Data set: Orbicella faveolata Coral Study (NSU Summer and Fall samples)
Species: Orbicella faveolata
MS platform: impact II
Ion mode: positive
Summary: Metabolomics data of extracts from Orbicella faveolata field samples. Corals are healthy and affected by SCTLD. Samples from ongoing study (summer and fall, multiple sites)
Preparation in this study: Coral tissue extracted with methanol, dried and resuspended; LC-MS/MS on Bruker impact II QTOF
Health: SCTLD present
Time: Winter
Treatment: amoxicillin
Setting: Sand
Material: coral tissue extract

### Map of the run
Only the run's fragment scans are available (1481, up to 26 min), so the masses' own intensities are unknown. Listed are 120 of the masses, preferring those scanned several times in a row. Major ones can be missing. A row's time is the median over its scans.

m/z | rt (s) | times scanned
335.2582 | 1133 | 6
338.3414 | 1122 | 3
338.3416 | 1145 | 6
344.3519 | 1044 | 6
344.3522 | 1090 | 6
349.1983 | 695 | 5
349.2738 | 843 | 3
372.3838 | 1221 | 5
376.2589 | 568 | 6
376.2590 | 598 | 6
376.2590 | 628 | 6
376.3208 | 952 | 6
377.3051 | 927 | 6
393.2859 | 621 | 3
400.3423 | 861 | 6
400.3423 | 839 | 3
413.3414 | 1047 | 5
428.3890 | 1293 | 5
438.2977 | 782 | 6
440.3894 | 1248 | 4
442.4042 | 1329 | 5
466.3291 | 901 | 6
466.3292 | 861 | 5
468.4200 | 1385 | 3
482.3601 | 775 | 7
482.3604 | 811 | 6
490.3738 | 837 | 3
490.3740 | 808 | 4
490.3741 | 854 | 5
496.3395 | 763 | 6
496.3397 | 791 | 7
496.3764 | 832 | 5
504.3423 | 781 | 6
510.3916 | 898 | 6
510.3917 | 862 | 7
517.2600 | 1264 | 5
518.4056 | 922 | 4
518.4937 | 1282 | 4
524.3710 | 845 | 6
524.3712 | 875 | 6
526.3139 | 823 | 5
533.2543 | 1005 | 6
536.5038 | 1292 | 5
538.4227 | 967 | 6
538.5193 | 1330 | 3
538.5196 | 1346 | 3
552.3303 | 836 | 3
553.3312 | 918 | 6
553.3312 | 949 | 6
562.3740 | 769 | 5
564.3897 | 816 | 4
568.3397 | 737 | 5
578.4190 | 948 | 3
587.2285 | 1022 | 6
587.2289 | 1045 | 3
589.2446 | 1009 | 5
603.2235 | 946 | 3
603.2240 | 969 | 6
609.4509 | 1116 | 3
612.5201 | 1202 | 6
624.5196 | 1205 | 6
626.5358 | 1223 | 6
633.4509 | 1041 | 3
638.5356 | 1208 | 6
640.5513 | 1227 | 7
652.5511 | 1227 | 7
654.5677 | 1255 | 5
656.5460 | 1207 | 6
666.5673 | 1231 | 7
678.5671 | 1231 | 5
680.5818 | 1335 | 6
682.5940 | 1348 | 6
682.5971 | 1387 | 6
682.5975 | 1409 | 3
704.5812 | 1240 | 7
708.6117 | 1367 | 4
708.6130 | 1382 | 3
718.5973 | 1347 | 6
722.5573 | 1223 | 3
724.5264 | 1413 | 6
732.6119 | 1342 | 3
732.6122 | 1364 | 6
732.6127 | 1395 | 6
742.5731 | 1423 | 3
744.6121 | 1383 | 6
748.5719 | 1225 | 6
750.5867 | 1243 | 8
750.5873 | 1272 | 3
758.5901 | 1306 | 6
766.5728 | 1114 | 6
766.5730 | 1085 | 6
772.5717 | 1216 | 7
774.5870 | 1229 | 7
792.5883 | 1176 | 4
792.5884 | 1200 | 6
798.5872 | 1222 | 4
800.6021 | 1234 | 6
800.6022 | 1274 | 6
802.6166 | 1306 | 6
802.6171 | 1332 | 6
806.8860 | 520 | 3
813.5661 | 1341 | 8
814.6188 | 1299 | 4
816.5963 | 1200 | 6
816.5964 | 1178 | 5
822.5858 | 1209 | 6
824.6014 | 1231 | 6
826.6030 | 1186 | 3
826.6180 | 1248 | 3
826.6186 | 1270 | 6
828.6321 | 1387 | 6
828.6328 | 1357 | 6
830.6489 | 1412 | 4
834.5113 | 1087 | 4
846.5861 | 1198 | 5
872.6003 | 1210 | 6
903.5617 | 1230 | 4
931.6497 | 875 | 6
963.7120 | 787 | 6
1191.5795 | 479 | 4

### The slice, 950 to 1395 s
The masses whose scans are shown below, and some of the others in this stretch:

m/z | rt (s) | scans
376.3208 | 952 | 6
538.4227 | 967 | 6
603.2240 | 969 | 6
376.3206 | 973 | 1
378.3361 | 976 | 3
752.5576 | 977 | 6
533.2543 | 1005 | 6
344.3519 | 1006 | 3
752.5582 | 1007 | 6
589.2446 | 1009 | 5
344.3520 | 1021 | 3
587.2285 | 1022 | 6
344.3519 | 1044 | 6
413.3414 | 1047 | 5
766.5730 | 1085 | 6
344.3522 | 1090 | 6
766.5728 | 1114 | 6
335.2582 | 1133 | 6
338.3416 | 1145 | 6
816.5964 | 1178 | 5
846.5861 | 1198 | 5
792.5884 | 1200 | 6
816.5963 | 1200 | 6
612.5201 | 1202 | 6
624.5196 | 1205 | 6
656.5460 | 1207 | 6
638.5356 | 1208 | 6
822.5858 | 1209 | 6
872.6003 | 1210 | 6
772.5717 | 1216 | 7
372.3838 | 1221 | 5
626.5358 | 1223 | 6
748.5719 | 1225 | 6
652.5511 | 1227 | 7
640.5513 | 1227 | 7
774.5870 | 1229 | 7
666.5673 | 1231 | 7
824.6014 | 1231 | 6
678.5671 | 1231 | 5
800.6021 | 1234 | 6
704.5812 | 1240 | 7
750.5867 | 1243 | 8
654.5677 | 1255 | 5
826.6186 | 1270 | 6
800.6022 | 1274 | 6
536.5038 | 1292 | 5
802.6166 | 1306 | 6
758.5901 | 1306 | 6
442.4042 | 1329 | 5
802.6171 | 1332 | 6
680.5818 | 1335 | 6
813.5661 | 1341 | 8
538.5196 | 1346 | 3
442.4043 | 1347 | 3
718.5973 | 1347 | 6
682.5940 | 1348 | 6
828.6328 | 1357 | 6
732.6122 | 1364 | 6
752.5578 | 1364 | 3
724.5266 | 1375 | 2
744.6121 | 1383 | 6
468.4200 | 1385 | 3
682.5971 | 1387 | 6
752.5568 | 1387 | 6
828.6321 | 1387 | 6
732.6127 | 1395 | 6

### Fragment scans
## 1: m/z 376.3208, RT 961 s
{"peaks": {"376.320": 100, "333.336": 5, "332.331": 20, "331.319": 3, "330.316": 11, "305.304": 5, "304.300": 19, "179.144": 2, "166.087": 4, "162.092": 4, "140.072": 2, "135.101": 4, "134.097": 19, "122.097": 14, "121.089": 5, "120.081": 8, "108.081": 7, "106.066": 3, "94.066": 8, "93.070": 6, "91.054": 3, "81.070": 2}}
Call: Composition C24H42NO2+; not identified further.
Peaks: 81.070 C6H9+; 91.054 C7H7+; 93.070 C7H9+; 94.066 C6H8N+; 106.066 C7H8N+; 108.081 C7H10N+; 120.081 C8H10N+; 121.089 C8H11N+•; 122.097 C8H12N+; 134.097 C9H12N+; 140.072 C7H10NO2+; 162.092 C10H12NO+; 166.087 C9H12NO2+; 304.300 C21H38N+; 330.316 C23H40N+; 332.331 C23H42N+; 376.320 C24H42NO2+ precursor

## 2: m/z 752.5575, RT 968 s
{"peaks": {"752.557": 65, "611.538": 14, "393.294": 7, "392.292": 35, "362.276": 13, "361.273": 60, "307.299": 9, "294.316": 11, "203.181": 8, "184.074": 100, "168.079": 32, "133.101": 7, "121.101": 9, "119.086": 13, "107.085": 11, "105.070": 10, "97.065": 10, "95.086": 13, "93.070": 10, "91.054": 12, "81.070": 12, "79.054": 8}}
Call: Composition C43H79NO7P+; not identified further. Likely class: Glycerophospholipids.
Peaks: 79.054 C6H7+; 81.070 C6H9+; 91.054 C7H7+; 93.070 C7H9+; 95.086 C7H11+; 97.065 C6H9O+; 105.070 C8H9+; 107.085 C8H11+; 119.086 C9H11+; 121.101 C9H13+; 133.101 C10H13+; 168.079 C5H15NO3P+; 203.181 C15H23+; 294.316 C20H40N+; 307.299 C21H39O+; 361.273 C23H37O3+; 392.292 C20H43NO4P+; 611.538 C41H71O3+; 752.557 C43H79NO7P+ precursor

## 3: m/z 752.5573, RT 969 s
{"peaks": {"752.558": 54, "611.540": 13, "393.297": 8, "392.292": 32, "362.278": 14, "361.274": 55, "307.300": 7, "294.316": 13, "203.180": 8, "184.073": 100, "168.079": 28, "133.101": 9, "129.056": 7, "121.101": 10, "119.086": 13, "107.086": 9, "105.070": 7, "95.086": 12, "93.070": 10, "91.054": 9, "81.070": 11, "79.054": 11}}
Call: Composition C43H79NO7P+; not identified further. Likely class: Glycerophospholipids.
Peaks: 79.054 C6H7+; 81.070 C6H9+; 91.054 C7H7+; 93.070 C7H9+; 95.086 C7H11+; 105.070 C8H9+; 107.086 C8H11+; 119.086 C9H11+; 121.101 C9H13+; 129.056 C6H9O3+; 133.101 C10H13+; 168.079 C5H15NO3P+; 203.180 C15H23+; 294.316 C20H40N+; 307.300 C21H39O+; 361.274 C23H37O3+; 392.292 C20H43NO4P+; 611.540 C41H71O3+; 752.558 C43H79NO7P+ precursor

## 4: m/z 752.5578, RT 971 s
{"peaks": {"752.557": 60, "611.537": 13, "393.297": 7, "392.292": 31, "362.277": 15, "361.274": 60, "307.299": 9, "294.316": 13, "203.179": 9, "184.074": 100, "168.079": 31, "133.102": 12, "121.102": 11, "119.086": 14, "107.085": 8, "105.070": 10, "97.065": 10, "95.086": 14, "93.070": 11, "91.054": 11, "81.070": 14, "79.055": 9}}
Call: Composition C43H79NO7P+; not identified further. Likely class: Glycerophospholipids.
Peaks: 79.055 C6H7+; 81.070 C6H9+; 91.054 C7H7+; 93.070 C7H9+; 95.086 C7H11+; 97.065 C6H9O+; 105.070 C8H9+; 107.085 C8H11+; 119.086 C9H11+; 121.102 C9H13+; 133.102 C10H13+; 168.079 C5H15NO3P+; 203.179 C15H23+; 294.316 C20H40N+; 307.299 C21H39O+; 361.274 C23H37O3+; 392.292 C20H43NO4P+; 752.557 C43H79NO7P+ precursor

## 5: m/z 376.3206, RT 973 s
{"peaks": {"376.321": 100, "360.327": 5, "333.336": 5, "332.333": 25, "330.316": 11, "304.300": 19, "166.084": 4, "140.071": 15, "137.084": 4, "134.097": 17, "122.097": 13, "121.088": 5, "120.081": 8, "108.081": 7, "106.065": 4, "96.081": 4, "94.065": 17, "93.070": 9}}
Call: Composition C24H42NO2+; not identified further.
Peaks: 93.070 C7H9+; 94.065 C6H8N+; 96.081 C6H10N+; 106.065 C7H8N+; 108.081 C7H10N+; 120.081 C8H10N+; 122.097 C8H12N+; 134.097 C9H12N+; 137.084 C8H11NO+•; 140.071 C7H10NO2+; 304.300 C21H38N+; 330.316 C23H40N+; 332.333 C23H42N+; 376.321 C24H42NO2+ precursor

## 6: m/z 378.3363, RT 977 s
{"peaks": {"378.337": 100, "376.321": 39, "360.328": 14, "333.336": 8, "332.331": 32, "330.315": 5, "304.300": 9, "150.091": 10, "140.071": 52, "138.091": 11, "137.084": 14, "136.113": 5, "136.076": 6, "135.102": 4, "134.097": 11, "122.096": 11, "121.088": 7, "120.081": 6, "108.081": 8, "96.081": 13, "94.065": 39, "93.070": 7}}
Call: C24H44NO2+; most likely C24H43NO2 as [M+H]+. No structure assigned.
Peaks: 93.070 C7H9+; 94.065 C6H8N+; 96.081 C6H10N+; 108.081 C7H10N+; 120.081 C8H10N+; 122.096 C8H12N+; 134.097 C9H12N+; 136.076 C8H10NO+; 136.113 C9H14N+; 137.084 C8H11NO+•; 138.091 C8H12NO+; 140.071 C7H10NO2+; 150.091 C9H12NO+; 304.300 C21H38N+; 330.315 C23H40N+; 332.331 C23H42N+; 360.328 C24H42NO+; 378.337 C24H44NO2+ precursor

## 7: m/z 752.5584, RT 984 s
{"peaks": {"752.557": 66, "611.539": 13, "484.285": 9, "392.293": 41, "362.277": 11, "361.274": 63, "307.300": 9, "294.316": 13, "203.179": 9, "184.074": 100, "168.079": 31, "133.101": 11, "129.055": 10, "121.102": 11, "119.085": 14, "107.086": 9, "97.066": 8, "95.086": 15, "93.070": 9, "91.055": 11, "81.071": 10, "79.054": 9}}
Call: Composition C43H79NO7P+; not identified further. Likely class: Glycerophospholipids.
Peaks: 79.054 C6H7+; 81.071 C6H9+; 91.055 C7H7+; 93.070 C7H9+; 95.086 C7H11+; 97.066 C6H9O+; 107.086 C8H11+; 119.085 C9H11+; 121.102 C9H13+; 129.055 C6H9O3+; 133.101 C10H13+; 168.079 C5H15NO3P+; 203.179 C15H23+; 294.316 C20H40N+; 307.300 C21H39O+; 361.274 C23H37O3+; 392.293 C20H43NO4P+; 484.285 C25H43NO6P+; 611.539 C41H71O3+; 752.557 C43H79NO7P+ precursor

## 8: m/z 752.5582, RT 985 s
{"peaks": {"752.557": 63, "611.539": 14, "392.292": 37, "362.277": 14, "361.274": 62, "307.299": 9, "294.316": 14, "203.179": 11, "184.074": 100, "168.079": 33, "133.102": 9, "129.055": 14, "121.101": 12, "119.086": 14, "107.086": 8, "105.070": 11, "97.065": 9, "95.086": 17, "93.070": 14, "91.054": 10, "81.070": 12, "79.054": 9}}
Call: Composition C43H79NO7P+; not identified further. Likely class: Glycerophospholipids.
Peaks: 79.054 C6H7+; 81.070 C6H9+; 91.054 C7H7+; 93.070 C7H9+; 95.086 C7H11+; 97.065 C6H9O+; 105.070 C8H9+; 107.086 C8H11+; 119.086 C9H11+; 121.101 C9H13+; 129.055 C6H9O3+; 133.102 C10H13+; 168.079 C5H15NO3P+; 203.179 C15H23+; 294.316 C20H40N+; 307.299 C21H39O+; 361.274 C23H37O3+; 392.292 C20H43NO4P+; 611.539 C41H71O3+; 752.557 C43H79NO7P+ precursor

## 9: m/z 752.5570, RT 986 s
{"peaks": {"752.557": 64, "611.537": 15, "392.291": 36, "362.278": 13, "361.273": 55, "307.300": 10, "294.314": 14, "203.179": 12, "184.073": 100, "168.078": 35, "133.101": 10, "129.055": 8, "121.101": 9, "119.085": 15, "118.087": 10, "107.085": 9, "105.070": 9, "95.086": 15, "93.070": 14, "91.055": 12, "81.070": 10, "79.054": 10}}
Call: Composition C43H79NO7P+; not identified further. Likely class: Glycerophospholipids.
Peaks: 79.054 C6H7+; 81.070 C6H9+; 91.055 C7H7+; 93.070 C7H9+; 95.086 C7H11+; 105.070 C8H9+; 107.085 C8H11+; 118.087 C5H12NO2+; 119.085 C9H11+; 121.101 C9H13+; 129.055 C6H9O3+; 133.101 C10H13+; 168.078 C5H15NO3P+; 203.179 C15H23+; 307.300 C21H39O+; 361.273 C23H37O3+; 752.557 C43H79NO7P+ precursor

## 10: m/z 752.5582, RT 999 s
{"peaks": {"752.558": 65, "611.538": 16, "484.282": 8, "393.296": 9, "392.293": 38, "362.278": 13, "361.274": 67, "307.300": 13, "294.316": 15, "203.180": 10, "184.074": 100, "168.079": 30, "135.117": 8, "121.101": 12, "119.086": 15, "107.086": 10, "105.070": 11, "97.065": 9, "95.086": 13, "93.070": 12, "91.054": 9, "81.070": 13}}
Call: Composition C43H79NO7P+; not identified further. Likely class: Glycerophospholipids.
Peaks: 81.070 C6H9+; 91.054 C7H7+; 93.070 C7H9+; 95.086 C7H11+; 97.065 C6H9O+; 105.070 C8H9+; 107.086 C8H11+; 119.086 C9H11+; 121.101 C9H13+; 135.117 C10H15+; 168.079 C5H15NO3P+; 203.180 C15H23+; 294.316 C20H40N+; 307.300 C21H39O+; 361.274 C23H37O3+; 392.293 C20H43NO4P+; 484.282 C25H43NO6P+; 752.558 C43H79NO7P+ precursor

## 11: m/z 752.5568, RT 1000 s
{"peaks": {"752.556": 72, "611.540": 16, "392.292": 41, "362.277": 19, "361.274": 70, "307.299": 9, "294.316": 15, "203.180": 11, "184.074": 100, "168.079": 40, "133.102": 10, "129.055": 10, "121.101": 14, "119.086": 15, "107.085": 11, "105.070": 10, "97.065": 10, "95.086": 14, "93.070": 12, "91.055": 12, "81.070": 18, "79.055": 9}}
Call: Composition C43H79NO7P+; not identified further.
Peaks: 79.055 C6H7+; 81.070 C6H9+; 91.055 C7H7+; 93.070 C7H9+; 95.086 C7H11+; 97.065 C6H9O+; 105.070 C8H9+; 107.085 C8H11+; 119.086 C9H11+; 121.101 C9H13+; 129.055 C6H9O3+; 133.102 C10H13+; 168.079 C5H15NO3P+; 203.180 C15H23+; 294.316 C20H40N+; 307.299 C21H39O+; 361.274 C23H37O3+; 392.292 C20H43NO4P+; 611.540 C41H71O3+; 752.556 C43H79NO7P+ precursor

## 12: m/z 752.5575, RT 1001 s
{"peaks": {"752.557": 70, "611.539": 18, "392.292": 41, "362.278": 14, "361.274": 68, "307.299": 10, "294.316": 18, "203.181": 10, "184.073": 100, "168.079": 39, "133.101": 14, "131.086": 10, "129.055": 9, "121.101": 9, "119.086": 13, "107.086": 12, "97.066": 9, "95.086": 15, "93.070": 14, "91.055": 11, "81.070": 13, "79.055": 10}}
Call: Composition C43H79NO7P+; not identified further.
Peaks: 79.055 C6H7+; 81.070 C6H9+; 91.055 C7H7+; 93.070 C7H9+; 95.086 C7H11+; 97.066 C6H9O+; 107.086 C8H11+; 119.086 C9H11+; 121.101 C9H13+; 129.055 C6H9O3+; 131.086 C10H11+; 133.101 C10H13+; 168.079 C5H15NO3P+; 203.181 C15H23+; 294.316 C20H40N+; 307.299 C21H39O+; 361.274 C23H37O3+; 392.292 C20H43NO4P+; 611.539 C41H71O3+; 752.557 C43H79NO7P+ precursor

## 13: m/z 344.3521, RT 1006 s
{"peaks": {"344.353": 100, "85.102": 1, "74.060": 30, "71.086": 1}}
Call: C21H46NO2+; most likely C21H45NO2 as [M+H]+. No structure assigned.
Chance of each structure for C21H45NO2 [M+H]+: 1-amino-3-octadecoxypropan-2-ol, CCCCCCCCCCCCCCCCCCOCC(O)CN 0.11; 2-amino-3-octadecoxypropan-1-ol, CCCCCCCCCCCCCCCCCCOCC(N)CO 0.04; something else 0.85
Peaks: 74.060 C3H8NO+; 85.102 C6H13+; 344.353 C21H46NO2+ precursor

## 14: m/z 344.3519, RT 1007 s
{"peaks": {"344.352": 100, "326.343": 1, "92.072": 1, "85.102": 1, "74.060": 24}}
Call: C21H46NO2+; most likely C21H45NO2 as [M+H]+. No structure assigned.
Chance of each structure for C21H45NO2 [M+H]+: 1-amino-3-octadecoxypropan-2-ol, CCCCCCCCCCCCCCCCCCOCC(O)CN 0.11; 2-amino-3-octadecoxypropan-1-ol, CCCCCCCCCCCCCCCCCCOCC(N)CO 0.04; something else 0.85
Peaks: 74.060 C3H8NO+; 85.102 C6H13+; 92.072 C3H10NO2+; 326.343 C21H44NO+; 344.352 C21H46NO2+ precursor

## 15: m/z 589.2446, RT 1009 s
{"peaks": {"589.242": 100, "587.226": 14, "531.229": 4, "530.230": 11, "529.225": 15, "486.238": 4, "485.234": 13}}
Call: Formula C28H29FN10O4 ([M+H]+), rings plus double bonds: 19. No structure assigned.
Peaks: 485.234 C25H26FN10+; 589.242 C28H30FN10O4+ precursor

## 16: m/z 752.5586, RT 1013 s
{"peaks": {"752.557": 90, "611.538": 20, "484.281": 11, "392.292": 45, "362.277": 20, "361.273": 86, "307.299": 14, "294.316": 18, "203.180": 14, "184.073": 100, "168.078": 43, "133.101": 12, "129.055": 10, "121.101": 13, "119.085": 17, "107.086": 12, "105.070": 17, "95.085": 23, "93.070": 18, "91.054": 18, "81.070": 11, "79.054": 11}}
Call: Composition C43H79NO7P+; not identified further. Likely class: Glycerophospholipids.
Peaks: 79.054 C6H7+; 81.070 C6H9+; 91.054 C7H7+; 93.070 C7H9+; 95.085 C7H11+; 105.070 C8H9+; 107.086 C8H11+; 119.085 C9H11+; 121.101 C9H13+; 129.055 C6H9O3+; 133.101 C10H13+; 168.078 C5H15NO3P+; 203.180 C15H23+; 294.316 C20H40N+; 307.299 C21H39O+; 361.273 C23H37O3+; 392.292 C20H43NO4P+; 484.281 C25H43NO6P+; 752.557 C43H79NO7P+ precursor

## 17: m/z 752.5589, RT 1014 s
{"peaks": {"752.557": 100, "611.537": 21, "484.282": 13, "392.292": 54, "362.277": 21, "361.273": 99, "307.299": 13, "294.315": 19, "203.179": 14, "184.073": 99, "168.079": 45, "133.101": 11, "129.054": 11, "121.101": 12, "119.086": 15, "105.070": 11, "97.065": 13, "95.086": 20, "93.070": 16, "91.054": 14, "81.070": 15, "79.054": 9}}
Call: Composition C43H79NO7P+; not identified further. Likely class: Glycerophospholipids.
Peaks: 79.054 C6H7+; 81.070 C6H9+; 91.054 C7H7+; 93.070 C7H9+; 95.086 C7H11+; 97.065 C6H9O+; 105.070 C8H9+; 119.086 C9H11+; 121.101 C9H13+; 129.054 C6H9O3+; 133.101 C10H13+; 168.079 C5H15NO3P+; 203.179 C15H23+; 294.315 C20H40N+; 361.273 C23H37O3+; 392.292 C20H43NO4P+; 484.282 C25H43NO6P+; 752.557 C43H79NO7P+ precursor

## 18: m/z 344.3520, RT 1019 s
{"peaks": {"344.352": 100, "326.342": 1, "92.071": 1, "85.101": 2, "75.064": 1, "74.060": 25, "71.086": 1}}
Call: C21H46NO2+; most likely C21H45NO2 as [M+H]+. No structure assigned.
Chance of each structure for C21H45NO2 [M+H]+: 1-amino-3-octadecoxypropan-2-ol, CCCCCCCCCCCCCCCCCCOCC(O)CN 0.11; 2-amino-3-octadecoxypropan-1-ol, CCCCCCCCCCCCCCCCCCOCC(N)CO 0.04; something else 0.85
Peaks: 71.086 C5H11+; 74.060 C3H8NO+; 85.101 C6H13+; 92.071 C3H10NO2+; 344.352 C21H46NO2+ precursor

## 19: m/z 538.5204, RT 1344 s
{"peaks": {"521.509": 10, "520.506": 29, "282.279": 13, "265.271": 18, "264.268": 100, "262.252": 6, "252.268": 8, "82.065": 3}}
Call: Cer 18:1;O2/16:0, C34H67NO3, [M+H]+; ceramide by its class-specific fragments.
Peaks: 264.268 C18H34N+; 282.279 C18H36NO+

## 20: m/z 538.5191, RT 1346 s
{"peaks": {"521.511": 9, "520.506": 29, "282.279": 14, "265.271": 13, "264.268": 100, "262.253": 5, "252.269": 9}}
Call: Fragments are those of a ceramide. Mass fits Cer 18:1;O2/16:0, C34H67NO3, as [M+H]+.
Peaks: 252.269 C17H34N+; 262.253 C18H32N+; 264.268 C18H34N+; 282.279 C18H36NO+

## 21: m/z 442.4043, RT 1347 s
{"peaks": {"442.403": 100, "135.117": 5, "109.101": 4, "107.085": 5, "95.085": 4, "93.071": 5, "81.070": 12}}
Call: Tentative composition C30H52NO+.
Peaks: 81.070 C6H9+; 93.071 C7H9+; 95.085 C7H11+; 107.085 C8H11+; 109.101 C8H13+; 135.117 C10H15+; 442.403 C30H52NO+ precursor

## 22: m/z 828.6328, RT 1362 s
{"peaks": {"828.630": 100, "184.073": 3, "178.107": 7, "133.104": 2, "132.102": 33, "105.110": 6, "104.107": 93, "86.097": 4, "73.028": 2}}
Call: [M+H]+ of C50H85NO8. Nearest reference: DGCC 40:6; the fit is partial. (DGCC betaine lipid).
Peaks: 104.107 C5H14NO+; 132.102 C6H14NO2+; 828.630 C50H86NO8+ precursor

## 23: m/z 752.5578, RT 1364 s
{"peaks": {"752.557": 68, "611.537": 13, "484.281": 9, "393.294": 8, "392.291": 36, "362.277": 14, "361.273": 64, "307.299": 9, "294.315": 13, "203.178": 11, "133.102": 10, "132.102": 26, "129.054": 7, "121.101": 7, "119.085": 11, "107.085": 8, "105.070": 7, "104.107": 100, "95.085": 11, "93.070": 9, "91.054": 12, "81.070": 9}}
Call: [M+H]+ of PE O-38:5, C43H78NO7P.
Peaks: 81.070 C6H9+; 91.054 C7H7+; 93.070 C7H9+; 95.085 C7H11+; 104.107 C5H14NO+; 105.070 C8H9+; 107.085 C8H11+; 119.085 C9H11+; 121.101 C9H13+; 129.054 C6H9O3+; 132.102 C6H14NO2+; 133.102 C10H13+; 307.299 C21H39O+; 361.273 C23H37O3+; 392.291 C20H43NO4P+; 484.281 C25H43NO6P+; 752.557 C43H79NO7P+ precursor

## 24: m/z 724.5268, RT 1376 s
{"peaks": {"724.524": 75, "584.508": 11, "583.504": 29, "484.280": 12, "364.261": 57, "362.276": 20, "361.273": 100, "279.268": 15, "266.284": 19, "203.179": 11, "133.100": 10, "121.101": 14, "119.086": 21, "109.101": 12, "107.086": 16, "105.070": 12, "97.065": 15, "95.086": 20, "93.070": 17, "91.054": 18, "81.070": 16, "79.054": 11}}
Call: Formula only (level 4): ion C41H75NO7P+; adduct uncertain.
Peaks: 79.054 C6H7+; 81.070 C6H9+; 91.054 C7H7+; 93.070 C7H9+; 95.086 C7H11+; 97.065 C6H9O+; 105.070 C8H9+; 107.086 C8H11+; 109.101 C8H13+; 119.086 C9H11+; 121.101 C9H13+; 266.284 C18H36N+; 279.268 C19H35O+; 361.273 C23H37O3+; 364.261 C18H39NO4P+; 724.524 C41H75NO7P+ precursor

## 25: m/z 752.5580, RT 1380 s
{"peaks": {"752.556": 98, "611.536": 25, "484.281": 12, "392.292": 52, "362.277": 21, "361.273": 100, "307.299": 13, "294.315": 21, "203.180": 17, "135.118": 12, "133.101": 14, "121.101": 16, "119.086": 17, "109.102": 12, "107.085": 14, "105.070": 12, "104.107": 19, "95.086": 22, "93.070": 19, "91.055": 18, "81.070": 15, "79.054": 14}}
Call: The ion is best explained as C43H79NO7P+.
Peaks: 79.054 C6H7+; 81.070 C6H9+; 91.055 C7H7+; 93.070 C7H9+; 95.086 C7H11+; 104.107 C5H14NO+; 105.070 C8H9+; 107.085 C8H11+; 109.102 C8H13+; 119.086 C9H11+; 121.101 C9H13+; 133.101 C10H13+; 135.118 C10H15+; 203.180 C15H23+; 294.315 C20H40N+; 307.299 C21H39O+; 361.273 C23H37O3+; 392.292 C20H43NO4P+; 752.556 C43H79NO7P+ precursor

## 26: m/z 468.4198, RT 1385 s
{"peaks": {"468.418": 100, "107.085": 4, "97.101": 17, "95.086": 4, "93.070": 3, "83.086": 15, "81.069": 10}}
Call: Best formula C32H53NO as [M+H]+; not identified further.
Peaks: 81.069 C6H9+; 83.086 C6H11+; 93.070 C7H9+; 95.086 C7H11+; 97.101 C7H13+; 107.085 C8H11+; 468.418 C32H54NO+ precursor

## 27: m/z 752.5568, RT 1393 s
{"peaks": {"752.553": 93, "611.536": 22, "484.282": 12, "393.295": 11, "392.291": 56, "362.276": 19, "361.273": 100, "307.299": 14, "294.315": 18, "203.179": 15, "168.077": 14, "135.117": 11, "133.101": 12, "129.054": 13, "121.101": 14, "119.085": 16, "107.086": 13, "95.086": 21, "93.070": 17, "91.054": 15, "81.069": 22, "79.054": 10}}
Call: Tentative: PE O-38:5 (C43H78NO7P, [M+H]+). (ether phosphatidylethanolamine).
Peaks: 79.054 C6H7+; 81.069 C6H9+; 91.054 C7H7+; 93.070 C7H9+; 95.086 C7H11+; 107.086 C8H11+; 119.085 C9H11+; 121.101 C9H13+; 129.054 C6H9O3+; 133.101 C10H13+; 135.117 C10H15+; 203.179 C15H23+; 294.315 C20H40N+; 307.299 C21H39O+; 361.273 C23H37O3+; 392.291 C24H40O4+•; 484.282 C25H43NO6P+; 752.553 C43H79NO7P+ precursor

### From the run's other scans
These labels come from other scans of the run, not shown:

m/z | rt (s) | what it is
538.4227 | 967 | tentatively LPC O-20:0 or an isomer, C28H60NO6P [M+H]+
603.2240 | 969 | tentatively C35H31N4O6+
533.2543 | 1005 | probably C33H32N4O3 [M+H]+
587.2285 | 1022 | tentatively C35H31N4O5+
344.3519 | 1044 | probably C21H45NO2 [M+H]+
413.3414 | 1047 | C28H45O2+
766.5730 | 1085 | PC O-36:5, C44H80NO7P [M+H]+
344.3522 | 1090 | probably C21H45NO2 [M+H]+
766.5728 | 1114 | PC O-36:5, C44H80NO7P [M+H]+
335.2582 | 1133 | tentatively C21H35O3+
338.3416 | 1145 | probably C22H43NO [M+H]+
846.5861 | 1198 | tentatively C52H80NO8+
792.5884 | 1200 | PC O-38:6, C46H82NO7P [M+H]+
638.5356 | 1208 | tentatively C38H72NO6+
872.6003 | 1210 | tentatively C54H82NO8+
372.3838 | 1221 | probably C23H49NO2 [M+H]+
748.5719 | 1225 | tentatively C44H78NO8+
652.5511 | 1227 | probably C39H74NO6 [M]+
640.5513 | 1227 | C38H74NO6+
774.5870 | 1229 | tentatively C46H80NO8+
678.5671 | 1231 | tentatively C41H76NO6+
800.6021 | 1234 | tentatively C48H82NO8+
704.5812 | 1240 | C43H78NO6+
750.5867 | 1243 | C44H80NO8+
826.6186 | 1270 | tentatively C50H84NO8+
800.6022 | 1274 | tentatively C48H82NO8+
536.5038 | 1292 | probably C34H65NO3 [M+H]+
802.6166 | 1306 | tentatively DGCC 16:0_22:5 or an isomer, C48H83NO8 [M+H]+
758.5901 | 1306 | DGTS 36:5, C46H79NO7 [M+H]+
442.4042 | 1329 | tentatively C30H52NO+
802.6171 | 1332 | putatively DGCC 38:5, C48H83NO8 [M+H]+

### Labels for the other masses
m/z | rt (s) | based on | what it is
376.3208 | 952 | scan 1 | C24H42NO2+
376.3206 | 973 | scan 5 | C24H42NO2+
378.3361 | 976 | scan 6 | probably C24H43NO2 [M+H]+
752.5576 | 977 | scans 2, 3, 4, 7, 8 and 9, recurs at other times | C43H79NO7P+ (perhaps background, or a peak's tail)
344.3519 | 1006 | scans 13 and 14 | probably C21H45NO2 [M+H]+
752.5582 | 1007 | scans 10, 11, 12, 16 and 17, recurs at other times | C43H79NO7P+ (perhaps background, or a peak's tail)
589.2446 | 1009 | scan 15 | probably C28H29FN10O4 [M+H]+
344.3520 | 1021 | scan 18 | probably C21H45NO2 [M+H]+
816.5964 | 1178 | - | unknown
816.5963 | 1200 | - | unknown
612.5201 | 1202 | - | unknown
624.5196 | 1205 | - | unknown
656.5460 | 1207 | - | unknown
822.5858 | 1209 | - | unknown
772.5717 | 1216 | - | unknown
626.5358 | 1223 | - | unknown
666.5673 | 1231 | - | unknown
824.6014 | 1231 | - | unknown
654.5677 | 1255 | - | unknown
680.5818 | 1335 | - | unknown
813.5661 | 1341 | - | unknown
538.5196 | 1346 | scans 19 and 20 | Cer 18:1;O2/16:0, C34H67NO3 [M+H]+
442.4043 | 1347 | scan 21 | tentatively C30H52NO+
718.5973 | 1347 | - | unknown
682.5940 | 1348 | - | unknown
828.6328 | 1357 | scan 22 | tentatively DGCC 40:6 or an isomer, C50H85NO8 [M+H]+
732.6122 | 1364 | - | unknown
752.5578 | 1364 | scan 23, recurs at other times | PE O-38:5, C43H78NO7P [M+H]+ (perhaps background, or a peak's tail)
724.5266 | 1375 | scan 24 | C41H75NO7P+
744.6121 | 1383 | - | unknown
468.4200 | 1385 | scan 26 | probably C32H53NO [M+H]+
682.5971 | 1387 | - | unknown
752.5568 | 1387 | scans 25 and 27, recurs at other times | tentatively PE O-38:5 or an isomer, C43H78NO7P [M+H]+ (perhaps background, or a peak's tail)
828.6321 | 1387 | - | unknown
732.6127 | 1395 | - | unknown